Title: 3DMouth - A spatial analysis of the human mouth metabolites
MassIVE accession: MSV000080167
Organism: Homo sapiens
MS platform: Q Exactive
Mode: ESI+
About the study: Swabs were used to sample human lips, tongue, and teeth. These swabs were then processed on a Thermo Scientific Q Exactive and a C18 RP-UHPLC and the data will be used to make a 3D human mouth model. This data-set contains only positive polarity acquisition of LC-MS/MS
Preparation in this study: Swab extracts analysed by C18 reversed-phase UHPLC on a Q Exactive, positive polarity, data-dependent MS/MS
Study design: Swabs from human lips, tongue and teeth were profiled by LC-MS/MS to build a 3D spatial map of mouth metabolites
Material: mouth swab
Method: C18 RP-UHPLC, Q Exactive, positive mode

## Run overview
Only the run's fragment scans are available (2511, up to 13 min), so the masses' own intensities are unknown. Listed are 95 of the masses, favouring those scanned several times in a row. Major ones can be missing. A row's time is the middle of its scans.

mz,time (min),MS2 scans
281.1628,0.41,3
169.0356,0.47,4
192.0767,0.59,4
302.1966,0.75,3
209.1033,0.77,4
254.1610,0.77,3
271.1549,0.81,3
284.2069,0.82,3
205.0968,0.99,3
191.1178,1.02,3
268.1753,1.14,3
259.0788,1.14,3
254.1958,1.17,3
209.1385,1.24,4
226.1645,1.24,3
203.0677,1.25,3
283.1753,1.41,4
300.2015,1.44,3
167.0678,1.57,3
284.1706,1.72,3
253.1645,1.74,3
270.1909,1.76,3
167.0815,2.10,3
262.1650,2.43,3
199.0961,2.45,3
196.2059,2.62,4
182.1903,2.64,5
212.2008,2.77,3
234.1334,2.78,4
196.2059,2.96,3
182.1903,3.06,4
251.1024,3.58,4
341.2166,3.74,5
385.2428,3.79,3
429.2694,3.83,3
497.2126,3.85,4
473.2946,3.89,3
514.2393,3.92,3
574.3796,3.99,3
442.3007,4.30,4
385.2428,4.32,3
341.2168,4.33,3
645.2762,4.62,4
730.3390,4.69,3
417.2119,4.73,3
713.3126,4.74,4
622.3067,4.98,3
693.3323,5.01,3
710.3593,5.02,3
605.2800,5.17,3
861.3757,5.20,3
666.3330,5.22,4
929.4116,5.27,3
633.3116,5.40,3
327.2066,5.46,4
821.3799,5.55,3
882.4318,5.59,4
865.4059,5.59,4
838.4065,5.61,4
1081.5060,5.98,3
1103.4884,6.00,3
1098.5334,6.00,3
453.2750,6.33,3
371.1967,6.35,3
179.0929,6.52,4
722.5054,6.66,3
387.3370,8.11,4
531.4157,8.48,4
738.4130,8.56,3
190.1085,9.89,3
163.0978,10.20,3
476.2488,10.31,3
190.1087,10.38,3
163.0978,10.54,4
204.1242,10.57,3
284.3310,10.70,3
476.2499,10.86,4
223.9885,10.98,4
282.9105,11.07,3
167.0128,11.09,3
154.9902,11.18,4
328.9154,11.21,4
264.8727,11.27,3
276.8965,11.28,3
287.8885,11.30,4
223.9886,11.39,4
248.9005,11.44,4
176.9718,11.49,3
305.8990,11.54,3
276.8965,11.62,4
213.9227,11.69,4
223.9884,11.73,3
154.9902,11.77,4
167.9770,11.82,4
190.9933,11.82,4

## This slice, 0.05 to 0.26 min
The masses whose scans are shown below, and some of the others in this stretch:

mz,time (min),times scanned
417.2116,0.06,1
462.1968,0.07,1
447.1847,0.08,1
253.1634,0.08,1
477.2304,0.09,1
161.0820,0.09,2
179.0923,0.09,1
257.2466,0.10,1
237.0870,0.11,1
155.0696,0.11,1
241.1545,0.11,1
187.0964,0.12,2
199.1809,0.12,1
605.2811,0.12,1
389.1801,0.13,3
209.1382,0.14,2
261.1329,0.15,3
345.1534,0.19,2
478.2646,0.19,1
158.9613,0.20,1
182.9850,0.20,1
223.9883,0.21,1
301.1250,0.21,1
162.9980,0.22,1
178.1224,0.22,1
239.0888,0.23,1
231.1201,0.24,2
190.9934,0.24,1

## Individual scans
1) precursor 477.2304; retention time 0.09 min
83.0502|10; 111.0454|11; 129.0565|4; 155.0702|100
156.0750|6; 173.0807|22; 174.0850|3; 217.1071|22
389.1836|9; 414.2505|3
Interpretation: Ion C22H37O11+, likely [M+H]+ of C22H36O11; structure open. (p = 0.77).
Annotated peaks:
  m/z 83.0502 C5H7O+
  m/z 111.0454 C6H7O2+
  m/z 173.0807 C8H13O4+
  m/z 217.1071 C10H17O5+
  m/z 389.1836 C18H29O9+
Candidates for C22H36O11 [M+H]+, with the chance of each:
  O=C1CCCCC(=O)OCCOCCOC(=O)CCCCC(=O)OCCOCCOCCO1 (in silico): 20%
  none of these: 80%

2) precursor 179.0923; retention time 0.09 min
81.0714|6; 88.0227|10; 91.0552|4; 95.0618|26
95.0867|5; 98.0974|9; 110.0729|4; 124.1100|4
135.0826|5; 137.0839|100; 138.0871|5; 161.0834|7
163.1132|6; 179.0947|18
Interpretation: Composition C8H11N4O+; not identified further.

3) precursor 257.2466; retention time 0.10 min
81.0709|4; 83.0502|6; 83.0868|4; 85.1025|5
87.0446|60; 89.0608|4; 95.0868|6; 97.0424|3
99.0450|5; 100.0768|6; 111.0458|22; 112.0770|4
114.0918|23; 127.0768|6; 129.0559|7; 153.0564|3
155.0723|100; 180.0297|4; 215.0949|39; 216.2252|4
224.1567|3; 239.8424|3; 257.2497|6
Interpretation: Fragments with one fitting formula: 87.0446 C4H7O2+. No confident formula. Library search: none.

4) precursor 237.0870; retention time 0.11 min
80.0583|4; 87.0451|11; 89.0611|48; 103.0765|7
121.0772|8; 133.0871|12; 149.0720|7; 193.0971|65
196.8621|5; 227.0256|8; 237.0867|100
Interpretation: Ion formula probably C11H13N2O4+. The call may need more than this one scan. (p = 0.66).
Annotated peaks:
  m/z 87.0451 C4H7O2+
  m/z 89.0611 C4H9O2+
  m/z 121.0772 C7H9N2+
  m/z 149.0720 C8H9N2O+
  m/z 193.0971 C10H13N2O2+
  m/z 237.0867 precursor

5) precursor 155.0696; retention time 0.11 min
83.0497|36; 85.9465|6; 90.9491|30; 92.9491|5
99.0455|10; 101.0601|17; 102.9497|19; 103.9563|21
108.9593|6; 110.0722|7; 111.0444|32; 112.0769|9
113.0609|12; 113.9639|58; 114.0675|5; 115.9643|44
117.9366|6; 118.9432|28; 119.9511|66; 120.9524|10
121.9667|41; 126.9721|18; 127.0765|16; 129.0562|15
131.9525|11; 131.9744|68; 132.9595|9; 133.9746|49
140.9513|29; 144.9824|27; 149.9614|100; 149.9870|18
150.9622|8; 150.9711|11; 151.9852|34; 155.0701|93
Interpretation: Ion formula probably C8H11O3+. A better scan would help confirm this. Much of the strong signal is not assigned to this ion.

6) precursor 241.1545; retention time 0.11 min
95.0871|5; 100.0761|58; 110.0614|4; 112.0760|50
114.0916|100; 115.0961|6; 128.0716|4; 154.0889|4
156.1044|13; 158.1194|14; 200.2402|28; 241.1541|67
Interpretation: Ion C12H21N2O3+, likely [M+H]+ of C12H20N2O3; structure open. (p = 0.86).
Annotated peaks:
  m/z 95.0871 C7H11+
  m/z 100.0761 C5H10NO+
  m/z 112.0760 C6H10NO+
  m/z 114.0916 C6H12NO+
  m/z 128.0716 C6H10NO2+
  m/z 241.1541 precursor

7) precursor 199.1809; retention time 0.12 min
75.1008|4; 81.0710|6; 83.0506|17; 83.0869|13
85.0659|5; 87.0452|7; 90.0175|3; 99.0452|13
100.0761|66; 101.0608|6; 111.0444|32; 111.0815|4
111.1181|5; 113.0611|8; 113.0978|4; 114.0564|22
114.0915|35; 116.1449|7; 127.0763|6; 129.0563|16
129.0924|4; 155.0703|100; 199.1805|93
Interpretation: Ion formula probably C11H23N2O+. A better scan would help confirm this.

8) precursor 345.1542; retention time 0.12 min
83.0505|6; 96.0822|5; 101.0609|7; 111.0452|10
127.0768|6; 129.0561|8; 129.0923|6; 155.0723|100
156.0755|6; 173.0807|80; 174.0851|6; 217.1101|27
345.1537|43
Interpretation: Composition C16H25O8+; not identified further. Much of the strong signal is not assigned to this ion.

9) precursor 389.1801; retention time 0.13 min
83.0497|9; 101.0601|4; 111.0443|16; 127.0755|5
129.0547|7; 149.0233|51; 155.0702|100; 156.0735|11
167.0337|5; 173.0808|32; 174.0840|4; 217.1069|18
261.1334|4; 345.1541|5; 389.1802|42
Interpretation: [M+H]+ of C18H28O9; best candidate, uncertain: 1,4,7,14,17-pentaoxacyclotricosane-8,13,18,23-tetrone, O=C1CCCCC(=O)OCCOC(=O)CCCCC(=O)OCCOCCO1. (p = 0.65).
Annotated peaks:
  m/z 83.0497 C5H7O+
  m/z 111.0443 C6H7O2+
  m/z 127.0755 C7H11O2+
  m/z 129.0547 C6H9O3+
  m/z 149.0233 C8H5O3+
  m/z 167.0337 C8H7O4+
  m/z 173.0808 C8H13O4+
  m/z 217.1069 C10H17O5+
  m/z 261.1334 C12H21O6+
  m/z 345.1541 C16H25O8+
  m/z 389.1802 precursor
Candidates for C18H28O9 [M+H]+, with the chance of each:
  1,4,7,14,17-pentaoxacyclotricosane-8,13,18,23-tetrone, O=C1CCCCC(=O)OCCOC(=O)CCCCC(=O)OCCOCCO1: 65%
  none of these: 35%

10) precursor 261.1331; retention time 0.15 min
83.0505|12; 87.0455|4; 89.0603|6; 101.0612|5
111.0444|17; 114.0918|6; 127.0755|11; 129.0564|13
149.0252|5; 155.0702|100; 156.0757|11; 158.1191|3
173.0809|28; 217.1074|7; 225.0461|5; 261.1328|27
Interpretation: Likely magnesium adduct ion: MgC12H19N3O2+. (p = 0.65)

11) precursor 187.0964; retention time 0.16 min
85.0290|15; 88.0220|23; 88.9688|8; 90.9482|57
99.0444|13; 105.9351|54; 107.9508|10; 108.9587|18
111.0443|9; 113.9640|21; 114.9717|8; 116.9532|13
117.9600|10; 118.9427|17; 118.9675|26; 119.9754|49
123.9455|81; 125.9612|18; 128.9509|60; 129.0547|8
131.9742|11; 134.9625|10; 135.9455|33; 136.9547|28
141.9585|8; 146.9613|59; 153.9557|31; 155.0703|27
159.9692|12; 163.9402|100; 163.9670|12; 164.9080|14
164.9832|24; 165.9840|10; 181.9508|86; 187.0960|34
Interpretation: Likely inorganic or metal-containing ion. A better scan would help confirm this. (p = 0.78)

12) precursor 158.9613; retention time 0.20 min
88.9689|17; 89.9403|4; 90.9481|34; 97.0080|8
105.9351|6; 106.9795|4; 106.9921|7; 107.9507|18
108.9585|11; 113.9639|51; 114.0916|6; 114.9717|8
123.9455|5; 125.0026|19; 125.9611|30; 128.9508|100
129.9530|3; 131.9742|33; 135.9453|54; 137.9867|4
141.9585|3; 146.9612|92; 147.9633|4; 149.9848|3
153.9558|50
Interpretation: Likely inorganic or metal-containing ion. (p = 0.80)

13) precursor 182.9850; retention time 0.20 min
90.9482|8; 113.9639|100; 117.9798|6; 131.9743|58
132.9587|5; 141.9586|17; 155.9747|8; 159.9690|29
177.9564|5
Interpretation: Likely inorganic or metal-containing ion. (p = 0.80)

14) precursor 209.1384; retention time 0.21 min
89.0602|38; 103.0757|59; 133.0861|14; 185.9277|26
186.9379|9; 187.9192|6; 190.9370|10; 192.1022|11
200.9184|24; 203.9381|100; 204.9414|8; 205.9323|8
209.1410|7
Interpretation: Composition C9H21O5+; not identified further. Much of the strong signal is not assigned to this ion.

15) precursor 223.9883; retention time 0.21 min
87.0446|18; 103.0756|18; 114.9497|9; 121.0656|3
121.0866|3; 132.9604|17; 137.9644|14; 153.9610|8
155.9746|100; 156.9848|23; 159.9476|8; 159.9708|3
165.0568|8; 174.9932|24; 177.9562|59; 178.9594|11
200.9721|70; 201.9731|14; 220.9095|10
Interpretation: Likely inorganic or metal-containing ion. (p = 0.80)

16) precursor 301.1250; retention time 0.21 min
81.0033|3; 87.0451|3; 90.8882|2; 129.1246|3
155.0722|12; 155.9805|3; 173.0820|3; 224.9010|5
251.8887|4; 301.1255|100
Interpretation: Ion formula probably C12H22NaO7+. A better scan would help confirm this.

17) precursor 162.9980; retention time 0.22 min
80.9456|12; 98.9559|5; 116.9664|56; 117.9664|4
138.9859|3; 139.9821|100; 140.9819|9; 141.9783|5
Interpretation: Likely inorganic or metal-containing ion. (p = 0.80)

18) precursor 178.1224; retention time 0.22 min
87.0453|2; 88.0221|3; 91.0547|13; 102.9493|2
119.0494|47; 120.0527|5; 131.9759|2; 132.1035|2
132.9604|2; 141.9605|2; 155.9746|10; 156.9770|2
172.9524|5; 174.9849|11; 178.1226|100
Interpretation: Ion formula probably C11H16NO+. (p = 0.87).
Annotated peaks:
  m/z 91.0547 C7H7+
  m/z 119.0494 C8H7O+
  m/z 178.1226 precursor

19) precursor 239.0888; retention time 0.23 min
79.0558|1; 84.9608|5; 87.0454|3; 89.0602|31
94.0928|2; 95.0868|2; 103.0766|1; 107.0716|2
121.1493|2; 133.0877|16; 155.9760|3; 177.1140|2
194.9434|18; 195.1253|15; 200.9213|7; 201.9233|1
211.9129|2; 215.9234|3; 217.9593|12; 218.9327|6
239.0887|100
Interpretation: Composition C10H16NaO5+; not identified further. This ion alone may not settle the call.

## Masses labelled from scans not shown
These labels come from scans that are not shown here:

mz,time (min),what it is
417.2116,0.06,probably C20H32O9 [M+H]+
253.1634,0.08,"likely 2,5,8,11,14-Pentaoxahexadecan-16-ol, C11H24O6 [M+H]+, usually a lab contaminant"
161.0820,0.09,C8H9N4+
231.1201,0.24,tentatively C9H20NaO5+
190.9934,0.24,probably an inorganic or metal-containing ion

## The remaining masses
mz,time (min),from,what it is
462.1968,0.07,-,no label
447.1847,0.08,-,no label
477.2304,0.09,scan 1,probably C22H36O11 [M+H]+
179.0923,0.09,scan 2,probably C8H11N4O+
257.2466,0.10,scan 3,no label
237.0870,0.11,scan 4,tentatively C11H13N2O4+
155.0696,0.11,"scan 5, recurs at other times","tentatively C8H11O3+ (the spectrum may be mixed) (perhaps background, or a peak's tail)"
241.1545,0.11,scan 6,probably C12H20N2O3 [M+H]+
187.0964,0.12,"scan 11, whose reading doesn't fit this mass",no label
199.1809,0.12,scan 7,tentatively C11H23N2O+
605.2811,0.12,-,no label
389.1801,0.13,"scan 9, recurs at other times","tentatively 1,4,7,14,17-pentaoxacyclotricosane-8,13,18,23-tetrone, C18H28O9 [M+H]+, usually a lab contaminant (perhaps background, or a peak's tail)"
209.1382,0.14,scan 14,probably C9H21O5+ (the spectrum may be mixed)
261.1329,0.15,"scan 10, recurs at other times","probably a magnesium adduct ion (perhaps background, or a peak's tail)"
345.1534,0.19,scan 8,probably C16H25O8+ (the spectrum may be mixed)
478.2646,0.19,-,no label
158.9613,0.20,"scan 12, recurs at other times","probably an inorganic or metal-containing ion (perhaps background, or a peak's tail)"
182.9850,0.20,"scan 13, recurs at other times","probably an inorganic or metal-containing ion (perhaps background, or a peak's tail)"
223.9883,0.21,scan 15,probably an inorganic or metal-containing ion
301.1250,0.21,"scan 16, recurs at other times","tentatively C12H22NaO7+ (perhaps background, or a peak's tail)"
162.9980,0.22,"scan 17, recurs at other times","probably an inorganic or metal-containing ion (perhaps background, or a peak's tail)"
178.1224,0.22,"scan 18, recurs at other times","tentatively C11H16NO+ (perhaps background, or a peak's tail)"
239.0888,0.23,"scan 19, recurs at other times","probably C10H16NaO5+ (perhaps background, or a peak's tail)"